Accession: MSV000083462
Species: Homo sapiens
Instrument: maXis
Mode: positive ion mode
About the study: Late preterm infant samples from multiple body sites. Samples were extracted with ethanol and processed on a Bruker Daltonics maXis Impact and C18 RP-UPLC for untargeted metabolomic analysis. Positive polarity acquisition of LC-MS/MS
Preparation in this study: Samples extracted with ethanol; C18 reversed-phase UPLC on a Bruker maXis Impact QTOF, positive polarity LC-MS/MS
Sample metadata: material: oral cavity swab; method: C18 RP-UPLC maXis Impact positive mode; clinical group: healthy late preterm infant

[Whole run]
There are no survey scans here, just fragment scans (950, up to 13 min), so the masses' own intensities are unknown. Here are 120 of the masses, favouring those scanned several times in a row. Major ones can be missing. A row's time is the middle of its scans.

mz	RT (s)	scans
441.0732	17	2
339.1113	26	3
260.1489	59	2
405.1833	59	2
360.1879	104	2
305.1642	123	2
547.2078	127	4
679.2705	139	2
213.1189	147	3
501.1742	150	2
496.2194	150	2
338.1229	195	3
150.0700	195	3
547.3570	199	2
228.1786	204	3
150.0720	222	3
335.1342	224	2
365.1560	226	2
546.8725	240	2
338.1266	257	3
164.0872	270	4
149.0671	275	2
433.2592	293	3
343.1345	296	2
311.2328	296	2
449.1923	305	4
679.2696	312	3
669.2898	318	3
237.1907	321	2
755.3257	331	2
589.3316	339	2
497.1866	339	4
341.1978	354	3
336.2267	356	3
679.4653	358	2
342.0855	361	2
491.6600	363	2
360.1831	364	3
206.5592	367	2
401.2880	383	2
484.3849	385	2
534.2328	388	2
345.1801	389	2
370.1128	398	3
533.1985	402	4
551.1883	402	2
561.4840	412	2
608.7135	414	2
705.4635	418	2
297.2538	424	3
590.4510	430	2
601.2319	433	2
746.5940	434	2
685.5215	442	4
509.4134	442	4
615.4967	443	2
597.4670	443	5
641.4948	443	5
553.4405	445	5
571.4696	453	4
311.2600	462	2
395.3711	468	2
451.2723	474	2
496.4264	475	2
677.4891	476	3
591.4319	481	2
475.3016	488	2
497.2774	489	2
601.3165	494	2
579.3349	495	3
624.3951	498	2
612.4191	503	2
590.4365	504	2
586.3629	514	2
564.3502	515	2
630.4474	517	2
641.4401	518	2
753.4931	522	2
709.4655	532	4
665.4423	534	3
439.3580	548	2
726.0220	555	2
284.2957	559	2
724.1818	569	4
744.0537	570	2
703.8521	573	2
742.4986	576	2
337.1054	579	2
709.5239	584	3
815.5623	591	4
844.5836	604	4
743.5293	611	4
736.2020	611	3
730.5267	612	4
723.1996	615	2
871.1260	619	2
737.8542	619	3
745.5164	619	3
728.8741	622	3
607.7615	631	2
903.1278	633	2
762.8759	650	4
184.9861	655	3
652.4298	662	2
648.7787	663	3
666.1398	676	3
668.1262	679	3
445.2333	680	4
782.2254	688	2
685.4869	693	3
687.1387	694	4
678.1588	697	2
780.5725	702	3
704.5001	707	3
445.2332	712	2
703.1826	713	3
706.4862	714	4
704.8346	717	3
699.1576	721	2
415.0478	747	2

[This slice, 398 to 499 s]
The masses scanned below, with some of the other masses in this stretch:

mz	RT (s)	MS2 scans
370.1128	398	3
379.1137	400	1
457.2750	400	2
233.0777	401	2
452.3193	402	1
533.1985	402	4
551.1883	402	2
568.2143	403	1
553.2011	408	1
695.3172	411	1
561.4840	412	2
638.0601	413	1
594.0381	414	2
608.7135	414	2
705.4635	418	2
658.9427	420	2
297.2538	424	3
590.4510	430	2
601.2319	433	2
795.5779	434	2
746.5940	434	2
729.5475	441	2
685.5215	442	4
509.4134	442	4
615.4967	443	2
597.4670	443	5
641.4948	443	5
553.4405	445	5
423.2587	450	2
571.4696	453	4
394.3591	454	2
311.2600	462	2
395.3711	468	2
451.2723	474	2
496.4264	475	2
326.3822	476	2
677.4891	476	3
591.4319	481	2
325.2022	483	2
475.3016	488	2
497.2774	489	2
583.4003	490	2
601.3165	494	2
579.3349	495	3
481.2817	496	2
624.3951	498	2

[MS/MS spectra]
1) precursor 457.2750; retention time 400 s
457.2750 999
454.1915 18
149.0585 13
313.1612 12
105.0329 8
The ion is C22H42NaO8+. A better scan would help confirm this.
Peak assignments: m/z 313.1612 C14H26NaO6+; m/z 457.2750 C22H42NaO8+ (precursor)

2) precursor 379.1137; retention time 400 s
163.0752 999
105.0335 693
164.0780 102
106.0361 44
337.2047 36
C20H20NaO6+; most likely C20H20O6 as [M+Na]+. No structure assigned. Likely class: Benzene and substituted derivatives.
Peak assignments: m/z 105.0335 C7H5O+
Structure candidates for C20H20O6 [M+Na]+, most likely first: CC(COC(=O)C(C)OC(=O)c1ccccc1)OC(=O)c1ccccc1 (in silico) 6%; CC(COC(=O)c1ccccc1)OC(=O)C(C)OC(=O)c1ccccc1 (in silico) 4%; other 90%

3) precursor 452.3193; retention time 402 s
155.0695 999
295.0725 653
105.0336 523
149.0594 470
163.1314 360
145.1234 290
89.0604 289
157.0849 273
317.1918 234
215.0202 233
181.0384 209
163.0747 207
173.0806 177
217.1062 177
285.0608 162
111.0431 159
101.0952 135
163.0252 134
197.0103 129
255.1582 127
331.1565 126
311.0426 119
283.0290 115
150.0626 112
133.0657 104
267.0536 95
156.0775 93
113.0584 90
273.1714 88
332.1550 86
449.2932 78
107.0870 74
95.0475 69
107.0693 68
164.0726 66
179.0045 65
[M+NH4]+ of C22H42O8; best candidate, uncertain: Bis[2-(2-butoxyethoxy)ethyl] hexandioate, CCCCOCCOCCOC(=O)CCCCC(=O)OCCOCCOCCCC.
Peak assignments: m/z 89.0604 C4H9O2+; m/z 95.0475 C6H7O+; m/z 101.0952 C6H13O+; m/z 105.0336 C7H5O+; m/z 107.0693 C4H11O3+; m/z 107.0870 C8H11+; m/z 111.0431 C6H7O2+; m/z 113.0584 C6H9O2+; m/z 133.0657 C9H9O+; m/z 145.1234 C8H17O2+; m/z 149.0594 C9H9O2+; m/z 155.0695 C8H11O3+; m/z 157.0849 C8H13O3+; m/z 163.0252 C5H7O6+; m/z 163.0747 C10H11O2+; m/z 163.1314 C8H19O3+; m/z 164.0726 C9H10NO2+; m/z 173.0806 C8H13O4+; m/z 217.1062 C10H17O5+
Structure candidates for C22H42O8 [M+NH4]+, most likely first: Bis[2-(2-butoxyethoxy)ethyl] hexandioate, CCCCOCCOCCOC(=O)CCCCC(=O)OCCOCCOCCCC 63%; bis[2-[2-(2-methylpropoxy)ethoxy]ethyl] hexanedioate, CC(C)COCCOCCOC(=O)CCCCC(=O)OCCOCCOCC(C)C 5%; other 32%

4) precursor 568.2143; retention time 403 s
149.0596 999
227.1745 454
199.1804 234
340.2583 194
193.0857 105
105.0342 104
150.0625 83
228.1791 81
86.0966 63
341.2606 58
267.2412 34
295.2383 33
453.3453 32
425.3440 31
C30H34NO10+; most likely C30H30O10 as [M+NH4]+. No structure assigned. Likely class: Benzene and substituted derivatives. A better scan would help confirm this.
Peak assignments: m/z 105.0342 C7H5O+; m/z 149.0596 C9H9O2+; m/z 193.0857 C11H13O3+
Structure candidates for C30H30O10 [M+NH4]+, most likely first: O=C(OCCOCCOC(=O)c1ccccc1C(=O)OCCOCCOC(=O)c1ccccc1)c1ccccc1 (in silico) 12%; O=C(OCCOCCOC(=O)c1ccc(C(=O)OCCOCCOC(=O)c2ccccc2)cc1)c1ccccc1 (in silico) 5%; other 83%

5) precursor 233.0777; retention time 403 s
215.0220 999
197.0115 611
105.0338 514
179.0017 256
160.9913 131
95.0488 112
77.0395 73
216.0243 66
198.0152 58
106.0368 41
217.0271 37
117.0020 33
The ion is C11H14NaO4+. This ion alone may not settle the call. Much of the strong signal is not assigned to this ion.

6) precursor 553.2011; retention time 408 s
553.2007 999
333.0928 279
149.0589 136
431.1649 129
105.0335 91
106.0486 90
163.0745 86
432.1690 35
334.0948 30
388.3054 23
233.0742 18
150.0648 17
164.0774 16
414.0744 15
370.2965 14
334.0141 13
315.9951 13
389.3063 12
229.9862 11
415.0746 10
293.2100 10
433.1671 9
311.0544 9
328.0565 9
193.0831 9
C28H34NaO10+; most likely C28H34O10 as [M+Na]+. No structure assigned.
Peak assignments: m/z 105.0335 C7H5O+; m/z 333.0928 C15H18NaO7+; m/z 431.1649 C21H28NaO8+; m/z 553.2007 C28H34NaO10+ (precursor)
Structure candidates for C28H34O10 [M+Na]+, most likely first: bis[2-(2-benzoyloxyethoxy)ethyl] hexanedioate, O=C(CCCCC(=O)OCCOCCOC(=O)c1ccccc1)OCCOCCOC(=O)c1ccccc1 7%; O=C(CCC(=O)OCCOCCOC(=O)c1ccccc1)OCCCOCCCOC(=O)c1ccccc1 (in silico) 4%; other 89%

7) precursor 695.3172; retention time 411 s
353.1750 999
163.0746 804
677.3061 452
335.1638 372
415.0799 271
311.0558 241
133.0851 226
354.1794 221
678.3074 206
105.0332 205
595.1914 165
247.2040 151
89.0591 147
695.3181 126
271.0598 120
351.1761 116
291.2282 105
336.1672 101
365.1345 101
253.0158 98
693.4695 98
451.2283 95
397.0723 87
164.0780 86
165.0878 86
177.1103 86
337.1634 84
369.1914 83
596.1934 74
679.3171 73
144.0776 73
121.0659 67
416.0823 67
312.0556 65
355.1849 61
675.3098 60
Losses from the precursor: H2O to 677.3061. Low-mass fragments fit 89.0591 C4H9O2+. Tentative formulas, best first: C37H47N2O11+ 0.14.

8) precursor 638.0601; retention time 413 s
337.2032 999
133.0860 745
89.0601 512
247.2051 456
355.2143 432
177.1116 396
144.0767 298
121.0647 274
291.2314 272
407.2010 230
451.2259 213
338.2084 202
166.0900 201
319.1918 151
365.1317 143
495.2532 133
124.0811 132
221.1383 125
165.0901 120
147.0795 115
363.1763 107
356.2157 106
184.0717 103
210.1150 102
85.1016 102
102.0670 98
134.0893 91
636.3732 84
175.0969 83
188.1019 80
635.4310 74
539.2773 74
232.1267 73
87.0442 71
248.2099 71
Low-mass fragments fit 89.0601 C4H9O2+, 87.0442 C4H7O2+, 85.1016 C6H13+. Possible markers: 89.0601 (polyethylene glycol unit).

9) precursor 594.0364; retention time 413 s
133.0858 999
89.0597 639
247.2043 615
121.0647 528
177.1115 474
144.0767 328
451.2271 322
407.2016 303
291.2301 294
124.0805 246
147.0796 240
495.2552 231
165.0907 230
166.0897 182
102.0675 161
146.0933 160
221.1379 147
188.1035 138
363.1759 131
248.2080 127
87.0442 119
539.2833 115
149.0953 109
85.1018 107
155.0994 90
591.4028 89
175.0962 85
Low-mass fragments fit 89.0597 C4H9O2+, 87.0442 C4H7O2+, 85.1018 C6H13+. Possible markers: 89.0597 (polyethylene glycol unit).

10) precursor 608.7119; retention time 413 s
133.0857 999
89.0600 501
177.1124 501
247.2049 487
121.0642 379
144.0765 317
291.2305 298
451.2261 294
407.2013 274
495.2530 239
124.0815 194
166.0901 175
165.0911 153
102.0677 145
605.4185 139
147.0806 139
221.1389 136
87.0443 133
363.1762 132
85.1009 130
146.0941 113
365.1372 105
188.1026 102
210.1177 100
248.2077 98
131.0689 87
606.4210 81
Low-mass fragments fit 89.0600 C4H9O2+, 87.0443 C4H7O2+, 85.1009 C6H13+. Possible markers: 89.0600 (polyethylene glycol unit).

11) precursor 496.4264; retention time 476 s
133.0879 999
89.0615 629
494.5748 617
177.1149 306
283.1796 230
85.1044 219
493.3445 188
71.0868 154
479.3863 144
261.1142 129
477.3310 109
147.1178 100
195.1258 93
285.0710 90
Best ion formula, uncertain: C26H58NO7+. A better scan would help confirm this.
Peak assignments: m/z 71.0868 C5H11+; m/z 147.1178 C11H15+

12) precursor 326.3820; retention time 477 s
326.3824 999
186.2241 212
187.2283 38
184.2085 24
Tentatively Didecyl-dimethylammonium, CCCCCCCCCC[N+](C)(C)CCCCCCCCCC or a related isomer (C22H48N, [M]+). Likely class: Organonitrogen compounds. A better scan would help confirm this.
Peak assignments: m/z 186.2241 C12H28N+; m/z 326.3824 C22H48N+ (precursor)

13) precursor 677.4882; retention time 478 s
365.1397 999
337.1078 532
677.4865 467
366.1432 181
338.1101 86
Best ion formula, uncertain: C34H70NaO11+. This ion alone may not settle the call.

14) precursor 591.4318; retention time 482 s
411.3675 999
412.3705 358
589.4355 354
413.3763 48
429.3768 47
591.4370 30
C35H59O7+; most likely C35H58O7 as [M+H]+. No structure assigned. A better scan would help confirm this.
Peak assignments: m/z 411.3675 C29H47O+; m/z 429.3768 C29H49O2+
Structure candidates for C35H58O7 [M+H]+, most likely first: CCC(CCC(C)C1CCC2C3C(=O)C=C4CC(OC5OC(CO)C(O)C(O)C5O)CCC4(C)C3CCC12C)C(C)C 38%; other 62%

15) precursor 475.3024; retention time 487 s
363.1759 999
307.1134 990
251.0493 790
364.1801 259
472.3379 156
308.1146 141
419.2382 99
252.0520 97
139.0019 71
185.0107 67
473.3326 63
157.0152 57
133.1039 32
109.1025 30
C28H44O4P+; most likely C28H43O4P as [M+H]+. No structure assigned. Likely class: Organic phosphoric acids and derivatives.
Peak assignments: m/z 307.1134 C16H20O4P+; m/z 363.1759 C20H28O4P+; m/z 419.2382 C24H36O4P+ loss of C4H8

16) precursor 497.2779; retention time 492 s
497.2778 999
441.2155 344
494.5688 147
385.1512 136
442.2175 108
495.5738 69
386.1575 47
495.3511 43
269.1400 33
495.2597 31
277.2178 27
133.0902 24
[M+Na]+ of C28H43O4P; best candidate, uncertain: bis(2,4-ditert-butylphenyl) hydrogen phosphate, CC(C)(C)c1ccc(OP(=O)(O)Oc2ccc(C(C)(C)C)cc2C(C)(C)C)c(C(C)(C)C)c1. Likely class: Organic phosphoric acids and derivatives. This ion alone may not settle the call.
Peak assignments: m/z 385.1512 C20H27NaO4P+; m/z 441.2155 C24H35NaO4P+ loss of C4H8; m/z 497.2778 C28H43NaO4P+ (precursor)

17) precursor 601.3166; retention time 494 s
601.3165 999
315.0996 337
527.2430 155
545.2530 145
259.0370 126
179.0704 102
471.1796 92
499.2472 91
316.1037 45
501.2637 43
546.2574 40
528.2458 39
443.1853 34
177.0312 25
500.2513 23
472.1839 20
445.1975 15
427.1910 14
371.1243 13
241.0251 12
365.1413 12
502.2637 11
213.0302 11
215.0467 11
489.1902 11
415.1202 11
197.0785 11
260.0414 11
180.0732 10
C28H51NaO10P+; most likely C28H51O10P as [M+Na]+. No structure assigned. A better scan would help confirm this.
Peak assignments: m/z 179.0704 C10H11O3+; m/z 471.1796 C20H33NaO9P+; m/z 527.2430 C24H41NaO9P+ loss of C4H10O; m/z 545.2530 C24H43NaO10P+ loss of C4H8; m/z 601.3165 C28H51NaO10P+ (precursor)

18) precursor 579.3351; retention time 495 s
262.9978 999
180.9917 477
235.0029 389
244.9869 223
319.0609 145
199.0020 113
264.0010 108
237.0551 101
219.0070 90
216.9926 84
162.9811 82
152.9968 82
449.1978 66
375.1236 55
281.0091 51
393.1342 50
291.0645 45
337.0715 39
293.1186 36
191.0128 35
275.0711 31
Elutes with scan 17, and together they fit one molecule, C28H51O10P, as [M+Na]+ there and [M+H]+ here. That would make the ion C28H52O10P+.

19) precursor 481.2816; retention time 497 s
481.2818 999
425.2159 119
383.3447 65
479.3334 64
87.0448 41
Best ion formula, uncertain: C32H37N2O2+. A better scan would help confirm this.

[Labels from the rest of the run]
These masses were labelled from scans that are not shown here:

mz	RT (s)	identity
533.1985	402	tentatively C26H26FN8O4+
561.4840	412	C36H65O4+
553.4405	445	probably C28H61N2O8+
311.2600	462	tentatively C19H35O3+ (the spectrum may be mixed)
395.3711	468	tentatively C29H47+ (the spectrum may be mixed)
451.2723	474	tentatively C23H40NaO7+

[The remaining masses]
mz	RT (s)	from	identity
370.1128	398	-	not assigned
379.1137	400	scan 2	probably C20H20O6 [M+Na]+
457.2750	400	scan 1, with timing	probably [M+Na]+ of the molecule that gives 452.3193 (tentatively Bis[2-(2-butoxyethoxy)ethyl] hexandioate), usually a lab contaminant
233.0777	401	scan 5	probably C11H14NaO4+ (the spectrum may be mixed)
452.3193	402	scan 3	tentatively Bis[2-(2-butoxyethoxy)ethyl] hexandioate, C22H42O8 [M+NH4]+, usually a lab contaminant
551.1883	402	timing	probably [M+H]+ of the molecule that gives 568.2143 (C30H30O10)
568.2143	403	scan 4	probably C30H30O10 [M+NH4]+
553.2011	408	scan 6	probably C28H34O10 [M+Na]+
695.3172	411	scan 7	not assigned
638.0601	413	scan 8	not assigned
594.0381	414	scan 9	not assigned
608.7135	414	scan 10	not assigned
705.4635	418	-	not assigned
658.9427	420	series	likely an ethoxylated polymer, one of a series 44.026 Da apart in neutral mass
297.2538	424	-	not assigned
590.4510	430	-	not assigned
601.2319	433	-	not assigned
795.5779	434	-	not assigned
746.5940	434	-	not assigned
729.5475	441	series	likely an ethoxylated polymer, one of a series 44.026 Da apart in neutral mass
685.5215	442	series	likely an ethoxylated polymer, one of a series 44.026 Da apart in neutral mass
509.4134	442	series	likely an ethoxylated polymer, one of a series 44.026 Da apart in neutral mass
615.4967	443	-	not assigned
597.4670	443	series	likely an ethoxylated polymer, one of a series 44.026 Da apart in neutral mass
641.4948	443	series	likely an ethoxylated polymer, one of a series 44.026 Da apart in neutral mass
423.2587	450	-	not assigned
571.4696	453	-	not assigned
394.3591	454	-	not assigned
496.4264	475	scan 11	tentatively C26H58NO7+
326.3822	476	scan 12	tentatively Didecyl-dimethylammonium or an isomer, C22H48N [M]+, usually a lab contaminant
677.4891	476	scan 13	tentatively C34H70NaO11+
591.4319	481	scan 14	probably C35H58O7 [M+H]+
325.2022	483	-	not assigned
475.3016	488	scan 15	probably C28H43O4P [M+H]+
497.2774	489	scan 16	tentatively bis(2,4-ditert-butylphenyl) hydrogen phosphate, C28H43O4P [M+Na]+, usually a lab contaminant
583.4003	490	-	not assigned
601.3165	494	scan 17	probably C28H51O10P [M+Na]+
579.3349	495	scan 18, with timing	probably [M+H]+ of the molecule that gives 601.3165 (C28H51O10P)
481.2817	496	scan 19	tentatively C32H37N2O2+
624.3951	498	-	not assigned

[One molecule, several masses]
- At 402 s, 2 masses probably come from one molecule, tentatively Bis[2-(2-butoxyethoxy)ethyl] hexandioate (C22H42O8), usually a lab contaminant: 452.3193 [M+NH4]+ and 457.2750 [M+Na]+.
- At 403 s, 2 masses probably come from one molecule, C30H30O10: 568.2143 [M+NH4]+ and 551.1883 [M+H]+.
- At 494 s, 2 masses probably come from one molecule, C28H51O10P: 601.3165 [M+Na]+ and 579.3349 [M+H]+.